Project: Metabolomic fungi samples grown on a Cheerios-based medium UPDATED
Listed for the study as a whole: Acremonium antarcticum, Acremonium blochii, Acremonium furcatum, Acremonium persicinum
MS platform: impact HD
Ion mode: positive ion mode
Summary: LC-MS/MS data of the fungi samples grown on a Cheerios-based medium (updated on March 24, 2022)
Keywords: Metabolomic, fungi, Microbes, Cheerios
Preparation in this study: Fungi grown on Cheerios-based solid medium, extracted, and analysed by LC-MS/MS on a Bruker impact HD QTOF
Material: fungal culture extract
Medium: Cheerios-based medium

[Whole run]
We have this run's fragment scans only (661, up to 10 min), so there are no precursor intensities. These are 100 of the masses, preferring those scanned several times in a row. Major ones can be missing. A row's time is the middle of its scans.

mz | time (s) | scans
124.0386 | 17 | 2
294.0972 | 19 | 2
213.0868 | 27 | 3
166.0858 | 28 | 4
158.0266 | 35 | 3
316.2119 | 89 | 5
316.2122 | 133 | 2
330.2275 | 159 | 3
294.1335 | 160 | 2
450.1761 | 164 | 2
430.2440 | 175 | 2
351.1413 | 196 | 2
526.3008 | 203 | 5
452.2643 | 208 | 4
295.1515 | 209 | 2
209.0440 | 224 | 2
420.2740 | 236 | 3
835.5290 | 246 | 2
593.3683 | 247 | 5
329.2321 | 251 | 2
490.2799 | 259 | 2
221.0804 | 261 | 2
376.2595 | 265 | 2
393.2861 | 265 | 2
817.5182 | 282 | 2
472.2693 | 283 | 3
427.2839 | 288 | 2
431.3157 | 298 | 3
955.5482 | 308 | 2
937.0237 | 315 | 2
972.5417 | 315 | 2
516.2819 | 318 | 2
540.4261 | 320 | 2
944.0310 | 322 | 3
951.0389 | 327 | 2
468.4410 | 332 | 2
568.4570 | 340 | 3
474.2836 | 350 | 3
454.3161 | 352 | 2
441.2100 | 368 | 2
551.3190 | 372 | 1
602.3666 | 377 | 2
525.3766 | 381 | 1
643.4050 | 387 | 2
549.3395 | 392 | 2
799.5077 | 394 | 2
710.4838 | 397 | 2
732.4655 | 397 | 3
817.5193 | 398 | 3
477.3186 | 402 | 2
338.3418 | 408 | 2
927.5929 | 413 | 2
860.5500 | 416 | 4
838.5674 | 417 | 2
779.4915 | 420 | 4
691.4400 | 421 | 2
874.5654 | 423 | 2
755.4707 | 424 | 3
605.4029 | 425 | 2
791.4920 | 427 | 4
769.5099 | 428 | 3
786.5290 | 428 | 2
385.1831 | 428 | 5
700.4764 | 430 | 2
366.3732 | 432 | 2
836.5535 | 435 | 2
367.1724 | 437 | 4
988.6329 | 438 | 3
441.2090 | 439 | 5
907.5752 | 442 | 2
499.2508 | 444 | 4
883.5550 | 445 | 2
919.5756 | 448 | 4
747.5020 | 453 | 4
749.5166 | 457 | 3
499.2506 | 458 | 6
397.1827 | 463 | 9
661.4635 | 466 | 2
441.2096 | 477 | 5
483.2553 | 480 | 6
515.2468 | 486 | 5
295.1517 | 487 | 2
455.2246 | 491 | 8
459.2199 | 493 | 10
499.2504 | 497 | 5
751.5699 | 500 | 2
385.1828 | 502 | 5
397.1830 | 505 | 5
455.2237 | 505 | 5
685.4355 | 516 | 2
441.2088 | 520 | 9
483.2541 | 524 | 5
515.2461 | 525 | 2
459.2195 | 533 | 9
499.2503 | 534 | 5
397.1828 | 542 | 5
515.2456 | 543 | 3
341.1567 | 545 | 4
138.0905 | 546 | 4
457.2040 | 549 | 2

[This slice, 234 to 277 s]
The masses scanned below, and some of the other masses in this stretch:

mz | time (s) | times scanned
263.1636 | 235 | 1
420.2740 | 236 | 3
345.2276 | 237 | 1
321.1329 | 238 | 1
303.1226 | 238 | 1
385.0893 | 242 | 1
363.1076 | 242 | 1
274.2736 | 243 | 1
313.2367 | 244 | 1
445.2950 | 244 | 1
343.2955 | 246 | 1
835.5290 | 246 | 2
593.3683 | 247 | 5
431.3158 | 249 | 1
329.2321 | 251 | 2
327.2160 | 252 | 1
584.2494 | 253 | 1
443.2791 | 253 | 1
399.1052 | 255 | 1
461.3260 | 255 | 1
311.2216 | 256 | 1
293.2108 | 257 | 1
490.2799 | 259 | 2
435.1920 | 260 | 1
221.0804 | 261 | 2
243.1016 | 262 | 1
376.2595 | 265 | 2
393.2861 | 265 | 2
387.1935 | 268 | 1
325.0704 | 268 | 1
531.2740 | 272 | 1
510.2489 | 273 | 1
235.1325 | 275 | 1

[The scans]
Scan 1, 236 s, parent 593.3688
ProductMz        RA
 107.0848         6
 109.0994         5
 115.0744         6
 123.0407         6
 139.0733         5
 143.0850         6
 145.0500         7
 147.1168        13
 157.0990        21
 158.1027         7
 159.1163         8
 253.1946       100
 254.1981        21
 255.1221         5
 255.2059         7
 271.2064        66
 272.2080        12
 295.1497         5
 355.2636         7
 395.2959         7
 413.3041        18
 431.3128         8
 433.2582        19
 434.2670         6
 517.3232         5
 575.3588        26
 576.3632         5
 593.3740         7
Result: Ion C33H53O9+, likely [M+H]+ of C33H52O9; structure open. Class: Steroids and steroid derivatives. This scan alone may not settle the call.
Peak formulas, by exact mass:
  107.0848 C8H11+
  115.0744 C6H11O2+
  143.0850 C11H11+
  147.1168 C11H15+
  159.1163 C12H15+
  253.1946 C19H25+
  255.1221 C13H19O5+
  413.3041 C27H41O3+
  431.3128 C27H43O4+
  433.2582 C25H37O6+

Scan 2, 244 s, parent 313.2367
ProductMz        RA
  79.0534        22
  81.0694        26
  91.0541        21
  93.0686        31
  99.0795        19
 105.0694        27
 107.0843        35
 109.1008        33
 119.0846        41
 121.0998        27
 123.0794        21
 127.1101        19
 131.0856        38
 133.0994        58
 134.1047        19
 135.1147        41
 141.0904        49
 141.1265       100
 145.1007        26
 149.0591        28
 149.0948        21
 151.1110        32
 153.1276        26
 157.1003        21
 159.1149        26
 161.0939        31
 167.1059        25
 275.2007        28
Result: Tentative composition C18H33O4+. This scan alone may not settle the call.
Peak formulas, by exact mass:
  79.0534 C6H7+
  81.0694 C6H9+
  91.0541 C7H7+
  93.0686 C7H9+
  99.0795 C6H11O+
  105.0694 C8H9+
  107.0843 C8H11+
  109.1008 C8H13+
  119.0846 C9H11+
  121.0998 C9H13+
  131.0856 C10H11+
  141.0904 C8H13O2+
  141.1265 C9H17O+
  145.1007 C11H13+
  149.0591 C9H9O2+
  149.0948 C10H13O+
  151.1110 C10H15O+
  153.1276 C10H17O+
  157.1003 C12H13+
  167.1059 C10H15O2+

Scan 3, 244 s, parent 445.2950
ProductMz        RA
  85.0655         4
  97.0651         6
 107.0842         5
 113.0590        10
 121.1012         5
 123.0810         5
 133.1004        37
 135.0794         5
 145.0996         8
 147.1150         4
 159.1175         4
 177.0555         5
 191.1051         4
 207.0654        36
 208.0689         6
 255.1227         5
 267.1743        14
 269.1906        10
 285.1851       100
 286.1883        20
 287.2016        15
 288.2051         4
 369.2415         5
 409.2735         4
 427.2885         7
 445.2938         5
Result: The ion is C27H41O5+.

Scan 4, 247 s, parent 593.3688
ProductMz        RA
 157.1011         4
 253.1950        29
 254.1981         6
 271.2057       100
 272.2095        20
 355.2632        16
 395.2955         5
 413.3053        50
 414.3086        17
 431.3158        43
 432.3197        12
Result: [M+H]+ of C33H52O9; a weak lead is CC1C2C(CC3C4CC=C5CC(O)CCC5(C)C4CCC32C)OC12CCC(C)(COC1OC(CO)C(O)C(O)C1O)O2 or something close to it. Class: Steroids and steroid derivatives.
Peak formulas, by exact mass:
  157.1011 C12H13+
  253.1950 C19H25+
  271.2057 C19H27O+
  355.2632 C24H35O2+
  431.3158 C27H43O4+

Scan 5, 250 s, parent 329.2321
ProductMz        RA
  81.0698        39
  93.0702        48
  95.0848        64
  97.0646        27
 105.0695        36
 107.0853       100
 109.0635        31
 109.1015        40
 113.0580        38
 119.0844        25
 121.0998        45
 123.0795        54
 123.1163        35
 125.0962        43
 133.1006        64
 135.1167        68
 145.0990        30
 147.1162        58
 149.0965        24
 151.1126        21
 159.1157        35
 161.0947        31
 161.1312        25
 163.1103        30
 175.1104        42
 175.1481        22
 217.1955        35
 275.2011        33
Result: Tentative composition C18H33O5+.
Peak formulas, by exact mass:
  81.0698 C6H9+
  93.0702 C7H9+
  95.0848 C7H11+
  97.0646 C6H9O+
  105.0695 C8H9+
  107.0853 C8H11+
  109.0635 C7H9O+
  109.1015 C8H13+
  119.0844 C9H11+
  121.0998 C9H13+
  123.1163 C9H15+
  125.0962 C8H13O+
  133.1006 C10H13+
  135.1167 C10H15+
  147.1162 C11H15+
  159.1157 C12H15+
  161.0947 C11H13O+
  161.1312 C12H17+
  163.1103 C11H15O+
  175.1104 C12H15O+
  175.1481 C13H19+

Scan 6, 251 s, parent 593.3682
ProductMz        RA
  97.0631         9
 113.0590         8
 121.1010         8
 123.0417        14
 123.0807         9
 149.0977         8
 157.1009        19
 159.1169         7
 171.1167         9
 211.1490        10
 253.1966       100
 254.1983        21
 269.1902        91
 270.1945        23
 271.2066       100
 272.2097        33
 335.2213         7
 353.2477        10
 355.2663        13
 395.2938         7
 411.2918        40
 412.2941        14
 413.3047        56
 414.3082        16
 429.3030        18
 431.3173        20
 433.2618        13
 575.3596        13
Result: The ion is C33H53O9+. This scan alone may not settle the call.

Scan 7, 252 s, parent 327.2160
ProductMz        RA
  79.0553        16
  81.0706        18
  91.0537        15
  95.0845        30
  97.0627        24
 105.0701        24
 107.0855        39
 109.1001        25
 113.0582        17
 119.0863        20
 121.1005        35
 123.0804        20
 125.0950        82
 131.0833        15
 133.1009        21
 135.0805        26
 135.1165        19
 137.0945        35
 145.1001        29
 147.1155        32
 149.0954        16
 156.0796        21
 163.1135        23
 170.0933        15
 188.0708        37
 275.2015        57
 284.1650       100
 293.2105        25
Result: The ion is C18H31O5+.
Peak formulas, by exact mass:
  91.0537 C7H7+
  95.0845 C7H11+
  105.0701 C8H9+
  107.0855 C8H11+
  109.1001 C8H13+
  113.0582 C6H9O2+
  121.1005 C9H13+
  125.0950 C8H13O+
  133.1009 C10H13+
  135.0805 C9H11O+
  135.1165 C10H15+
  145.1001 C11H13+
  147.1155 C11H15+
  149.0954 C10H13O+

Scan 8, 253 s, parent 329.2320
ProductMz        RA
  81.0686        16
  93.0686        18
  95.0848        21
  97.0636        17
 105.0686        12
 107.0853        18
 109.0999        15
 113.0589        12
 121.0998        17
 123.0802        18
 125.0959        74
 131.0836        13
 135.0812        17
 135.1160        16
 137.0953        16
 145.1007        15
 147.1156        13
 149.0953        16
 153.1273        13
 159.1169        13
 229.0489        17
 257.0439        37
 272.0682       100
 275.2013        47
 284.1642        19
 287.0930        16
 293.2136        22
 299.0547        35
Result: Tentative composition C18H33O5+.

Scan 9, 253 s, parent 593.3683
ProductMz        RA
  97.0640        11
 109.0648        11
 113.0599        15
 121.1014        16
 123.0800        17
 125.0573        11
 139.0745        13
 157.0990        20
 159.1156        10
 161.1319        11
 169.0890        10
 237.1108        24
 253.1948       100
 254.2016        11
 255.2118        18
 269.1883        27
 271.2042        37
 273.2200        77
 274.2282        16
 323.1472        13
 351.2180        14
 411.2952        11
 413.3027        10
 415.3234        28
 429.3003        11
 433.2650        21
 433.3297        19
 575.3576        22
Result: Ion C33H53O9+, likely [M+H]+ of C33H52O9; structure open.
Peak formulas, by exact mass:
  97.0640 C6H9O+
  109.0648 C7H9O+
  113.0599 C6H9O2+
  121.1014 C9H13+
  139.0745 C8H11O2+
  159.1156 C12H15+
  161.1319 C12H17+
  237.1108 C13H17O4+
  253.1948 C19H25+
  254.2016 C19H26+•
  269.1883 C19H25O+
  271.2042 C19H27O+
  273.2200 C19H29O+
  274.2282 C19H30O+•
  323.1472 C17H23O6+
  411.2952 C20H43O8+
  413.3027 C27H41O3+
  433.3297 C27H45O4+
  575.3576 C33H51O8+ (H2O lost)
Chance of each structure for C33H52O9 [M+H]+:
  6% CC1CCC2(OC1)OC1CC3C4CC=C5CC(OC(=O)C(O)C(O)C(O)C(O)CO)CCC5(C)C4CCC3(C)C1C2C
  4% nuatigenin 3-glucopyranoside, CC1C2C(CC3C4CC=C5CC(OC6OC(CO)C(O)C(O)C6O)CCC5(C)C4CCC32C)OC12CCC(C)(CO)O2
  90% something else

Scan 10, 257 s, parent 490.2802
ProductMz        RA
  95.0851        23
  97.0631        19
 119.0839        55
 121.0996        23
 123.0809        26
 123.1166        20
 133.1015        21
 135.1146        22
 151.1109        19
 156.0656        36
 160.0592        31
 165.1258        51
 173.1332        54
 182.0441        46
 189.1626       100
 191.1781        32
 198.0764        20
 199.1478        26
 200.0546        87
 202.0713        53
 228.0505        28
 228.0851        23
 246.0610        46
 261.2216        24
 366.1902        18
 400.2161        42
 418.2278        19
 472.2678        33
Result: Tentative composition C27H40NO7+.
Peak formulas, by exact mass:
  95.0851 C7H11+
  123.1166 C9H15+
  133.1015 C10H13+
  151.1109 C10H15O+
  156.0656 C7H10NO3+
  160.0592 C6H10NO4+
  165.1258 C11H17O+
  182.0441 C8H8NO4+
  189.1626 C14H21+
  191.1781 C14H23+
  199.1478 C15H19+
  200.0546 C8H10NO5+
  228.0851 C10H14NO5+
  246.0610 C9H12NO7+
  366.1902 C19H28NO6+
  472.2678 C27H38NO6+ (H2O lost)

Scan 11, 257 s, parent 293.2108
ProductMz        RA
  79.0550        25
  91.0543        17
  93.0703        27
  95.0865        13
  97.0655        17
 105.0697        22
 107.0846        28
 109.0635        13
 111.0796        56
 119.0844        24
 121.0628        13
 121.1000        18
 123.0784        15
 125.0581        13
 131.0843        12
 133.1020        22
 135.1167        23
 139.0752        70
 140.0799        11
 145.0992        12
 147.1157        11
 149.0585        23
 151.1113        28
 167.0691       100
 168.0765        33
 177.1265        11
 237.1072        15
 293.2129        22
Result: Ion C18H29O3+, likely [M+H]+ of C18H28O3; structure open.
Peak formulas, by exact mass:
  91.0543 C7H7+
  93.0703 C7H9+
  105.0697 C8H9+
  107.0846 C8H11+
  109.0635 C7H9O+
  111.0796 C7H11O+
  119.0844 C9H11+
  121.1000 C9H13+
  131.0843 C10H11+
  135.1167 C10H15+
  139.0752 C8H11O2+
  147.1157 C11H15+
  149.0585 C9H9O2+
  151.1113 C10H15O+
  167.0691 C9H11O3+
  168.0765 C9H12O3+•
  177.1265 C12H17O+
  293.2129 C18H29O3+ precursor

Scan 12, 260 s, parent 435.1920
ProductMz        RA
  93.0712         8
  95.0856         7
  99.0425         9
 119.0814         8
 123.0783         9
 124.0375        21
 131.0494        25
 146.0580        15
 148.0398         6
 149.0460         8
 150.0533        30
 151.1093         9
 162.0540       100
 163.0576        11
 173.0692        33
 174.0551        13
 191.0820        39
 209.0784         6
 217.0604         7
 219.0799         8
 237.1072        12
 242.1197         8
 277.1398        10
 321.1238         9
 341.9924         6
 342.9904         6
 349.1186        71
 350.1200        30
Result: Fragments with one fitting formula: 95.0856 C7H11+.

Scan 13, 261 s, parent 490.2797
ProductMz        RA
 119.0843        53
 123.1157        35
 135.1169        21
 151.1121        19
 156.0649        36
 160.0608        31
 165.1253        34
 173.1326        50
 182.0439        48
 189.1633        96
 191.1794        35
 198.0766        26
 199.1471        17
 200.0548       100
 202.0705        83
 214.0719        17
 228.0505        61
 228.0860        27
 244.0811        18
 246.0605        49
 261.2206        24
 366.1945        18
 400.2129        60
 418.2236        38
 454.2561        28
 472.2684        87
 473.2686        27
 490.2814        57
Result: Losses from the precursor: H2O to 472.2684, 2 H2O to 454.2561. Fragments with one fitting formula: 173.1326 C13H17+, 156.0649 C7H10NO3+, 135.1169 C10H15+, 123.1157 C9H15+, 119.0843 C9H11+.

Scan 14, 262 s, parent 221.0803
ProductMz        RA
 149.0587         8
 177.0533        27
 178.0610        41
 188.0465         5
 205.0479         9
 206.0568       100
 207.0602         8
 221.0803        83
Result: C12H12O4, [M+H]+: Eugenitin or an isomer (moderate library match). COc1cc2oc(C)cc(=O)c2c(O)c1C. Class: Organoheterocyclic compounds / Benzopyrans.
Peak formulas, by exact mass:
  149.0587 C9H9O2+ (C3H4O2 lost)
  177.0533 C10H9O3+ (C2H4O lost)
  178.0610 C10H10O3+•
  205.0479 C11H9O4+ (CH4 lost)
  206.0568 C11H10O4+•
  221.0803 C12H13O4+ precursor

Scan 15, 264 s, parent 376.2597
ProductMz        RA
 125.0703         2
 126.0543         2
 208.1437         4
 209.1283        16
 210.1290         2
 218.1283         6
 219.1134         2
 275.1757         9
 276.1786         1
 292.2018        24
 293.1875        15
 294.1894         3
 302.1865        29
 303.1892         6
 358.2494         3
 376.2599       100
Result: Likely CC(C)(C)C(=O)Nc1cc(NC(=O)C(C)(C)C)cc(NC(=O)C(C)(C)C)c1 (C21H33N3O3, [M+H]+).
Peak formulas, by exact mass:
  125.0703 C6H9N2O+
  126.0543 C6H8NO2+
  208.1437 C11H18N3O+
  209.1283 C11H17N2O2+
  218.1283 C12H16N3O+
  376.2599 C21H34N3O3+ precursor
Chance of each structure for C21H33N3O3 [M+H]+:
  71% CC(C)(C)C(=O)Nc1cc(NC(=O)C(C)(C)C)cc(NC(=O)C(C)(C)C)c1
  29% something else

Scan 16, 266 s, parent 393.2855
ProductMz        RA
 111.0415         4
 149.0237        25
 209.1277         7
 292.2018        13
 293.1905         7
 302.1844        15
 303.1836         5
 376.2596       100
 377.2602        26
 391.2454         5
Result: Comes out with scan 15, and the two masses fit one molecule, C21H33N3O3, as [M+H]+ there and [M+NH4]+ here. [M+NH4]+ of C21H33N3O3; best candidate, uncertain: CC(C)(C)C(=O)Nc1cc(NC(=O)C(C)(C)C)cc(NC(=O)C(C)(C)C)c1. Class: Benzene and substituted derivatives.
Peak formulas, by exact mass:
  209.1277 C11H17N2O2+
  376.2596 C21H34N3O3+ (NH3 lost)
Chance of each structure for C21H33N3O3 [M+NH4]+:
  63% CC(C)(C)C(=O)Nc1cc(NC(=O)C(C)(C)C)cc(NC(=O)C(C)(C)C)c1
  5% N-[3,5-bis(2-methylbutanoylamino)phenyl]-2-methylbutanamide, CCC(C)C(=O)Nc1cc(NC(=O)C(C)CC)cc(NC(=O)C(C)CC)c1
  32% something else

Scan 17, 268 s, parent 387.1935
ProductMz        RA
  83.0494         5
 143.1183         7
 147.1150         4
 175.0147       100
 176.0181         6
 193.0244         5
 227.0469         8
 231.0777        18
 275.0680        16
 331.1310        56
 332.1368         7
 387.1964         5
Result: Tentative composition C19H32O6P+.
Peak formulas, by exact mass:
  83.0494 C5H7O+
  175.0147 C6H8O4P+
  193.0244 C6H10O5P+
  227.0469 C10H12O4P+
  231.0777 C10H16O4P+
  275.0680 C11H16O6P+
Chance of each structure for C19H31O6P [M+H]+:
  18% CC(C)(C)c1ccc(OP2(=O)OCC(CO)(CO)CO2)c(C(C)(C)C)c1 (in silico)
  82% something else

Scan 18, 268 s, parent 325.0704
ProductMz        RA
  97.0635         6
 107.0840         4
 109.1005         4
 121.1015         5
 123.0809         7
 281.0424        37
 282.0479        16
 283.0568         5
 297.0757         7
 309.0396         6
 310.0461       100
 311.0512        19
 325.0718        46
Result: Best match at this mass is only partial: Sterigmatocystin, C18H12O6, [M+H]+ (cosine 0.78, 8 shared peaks).

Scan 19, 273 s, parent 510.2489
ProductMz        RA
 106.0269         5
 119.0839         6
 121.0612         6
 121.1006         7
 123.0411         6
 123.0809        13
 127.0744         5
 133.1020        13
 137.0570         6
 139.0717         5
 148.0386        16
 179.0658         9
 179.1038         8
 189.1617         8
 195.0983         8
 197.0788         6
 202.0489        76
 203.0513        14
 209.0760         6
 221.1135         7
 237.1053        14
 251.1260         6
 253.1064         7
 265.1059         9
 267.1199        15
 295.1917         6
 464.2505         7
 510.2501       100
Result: Fragments with one fitting formula: 121.1006 C9H13+. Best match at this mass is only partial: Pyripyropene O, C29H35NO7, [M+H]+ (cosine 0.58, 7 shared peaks).

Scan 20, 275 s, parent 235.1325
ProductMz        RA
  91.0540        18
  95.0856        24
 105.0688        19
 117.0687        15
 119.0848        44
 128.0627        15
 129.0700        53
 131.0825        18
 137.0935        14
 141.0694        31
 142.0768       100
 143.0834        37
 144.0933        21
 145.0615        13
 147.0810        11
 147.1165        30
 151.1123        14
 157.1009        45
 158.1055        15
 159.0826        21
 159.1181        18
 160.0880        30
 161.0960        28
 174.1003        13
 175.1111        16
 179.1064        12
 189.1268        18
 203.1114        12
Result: Ion C14H19O3+, likely [M+H]+ of C14H18O3; structure open. Class: Pyrans.
Peak formulas, by exact mass:
  91.0540 C7H7+
  95.0856 C7H11+
  105.0688 C8H9+
  117.0687 C9H9+
  119.0848 C9H11+
  129.0700 C10H9+
  141.0694 C11H9+
  142.0768 C11H10+•
  144.0933 C11H12+•
  147.1165 C11H15+ (C3H4O3 lost)
  157.1009 C12H13+ (C2H6O3 lost)
  160.0880 C11H12O+•
  161.0960 C11H13O+ (C3H6O2 lost)
  175.1111 C12H15O+ (C2H4O2 lost)
  179.1064 C11H15O2+ (C3H4O lost)
  189.1268 C13H17O+ (CH2O2 lost)
Chance of each structure for C14H18O3 [M+H]+:
  23% CC=C(C)C=C(C)c1oc(=O)cc(OC)c1C
  10% Phomenin B, CC=C(C)C=C(C)c1cc(OC)c(C)c(=O)o1
  67% something else

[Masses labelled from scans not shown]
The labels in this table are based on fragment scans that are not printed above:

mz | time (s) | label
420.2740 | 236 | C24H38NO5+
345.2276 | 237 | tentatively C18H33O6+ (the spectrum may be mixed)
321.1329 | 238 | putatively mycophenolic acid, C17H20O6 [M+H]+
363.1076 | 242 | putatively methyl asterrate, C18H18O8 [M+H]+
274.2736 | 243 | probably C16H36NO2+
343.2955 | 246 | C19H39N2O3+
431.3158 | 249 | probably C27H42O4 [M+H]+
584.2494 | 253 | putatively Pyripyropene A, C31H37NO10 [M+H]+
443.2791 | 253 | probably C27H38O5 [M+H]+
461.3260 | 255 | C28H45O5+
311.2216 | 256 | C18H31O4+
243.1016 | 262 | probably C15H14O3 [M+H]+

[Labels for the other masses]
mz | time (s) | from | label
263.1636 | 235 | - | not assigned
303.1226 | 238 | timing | probably [M+H-H2O]+ of the molecule that gives 321.1329 (putatively mycophenolic acid)
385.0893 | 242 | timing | probably [M+Na]+ of the molecule that gives 363.1076 (putatively methyl asterrate)
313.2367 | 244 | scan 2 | tentatively C18H33O4+
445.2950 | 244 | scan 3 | probably C27H41O5+
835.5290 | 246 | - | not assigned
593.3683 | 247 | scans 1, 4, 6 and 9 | tentatively CC1C2C(CC3C4CC=C5CC(O)CCC5(C)C4CCC32C)OC12CCC(C)(COC1OC(CO)C(O)C(O)C1O)O2 or an isomer, C33H52O9 [M+H]+
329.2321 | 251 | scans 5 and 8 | tentatively C18H33O5+
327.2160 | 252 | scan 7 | C18H31O5+
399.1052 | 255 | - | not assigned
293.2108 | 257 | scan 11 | probably C18H28O3 [M+H]+
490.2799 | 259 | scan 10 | tentatively C27H40NO7+
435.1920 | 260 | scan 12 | not assigned
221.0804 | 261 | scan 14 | tentatively Eugenitin or an isomer, C12H12O4 [M+H]+
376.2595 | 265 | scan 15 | likely CC(C)(C)C(=O)Nc1cc(NC(=O)C(C)(C)C)cc(NC(=O)C(C)(C)C)c1, C21H33N3O3 [M+H]+, usually a lab contaminant
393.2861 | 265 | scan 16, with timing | probably [M+NH4]+ of the molecule that gives 376.2595 (C21H33N3O3), usually a lab contaminant
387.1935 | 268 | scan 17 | tentatively C19H32O6P+
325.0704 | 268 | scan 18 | not assigned
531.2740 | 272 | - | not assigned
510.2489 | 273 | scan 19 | not assigned
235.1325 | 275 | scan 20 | probably C14H18O3 [M+H]+

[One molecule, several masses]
- At 238 s, 2 masses probably come from one molecule, putatively mycophenolic acid (C17H20O6): 321.1329 [M+H]+ and 303.1226 [M+H-H2O]+.
- At 242 s, 2 masses probably come from one molecule, putatively methyl asterrate (C18H18O8): 363.1076 [M+H]+ and 385.0893 [M+Na]+.
- At 265 s, 2 masses probably come from one molecule, likely CC(C)(C)C(=O)Nc1cc(NC(=O)C(C)(C)C)cc(NC(=O)C(C)(C)C)c1 (C21H33N3O3), usually a lab contaminant: 376.2595 [M+H]+ and 393.2861 [M+NH4]+.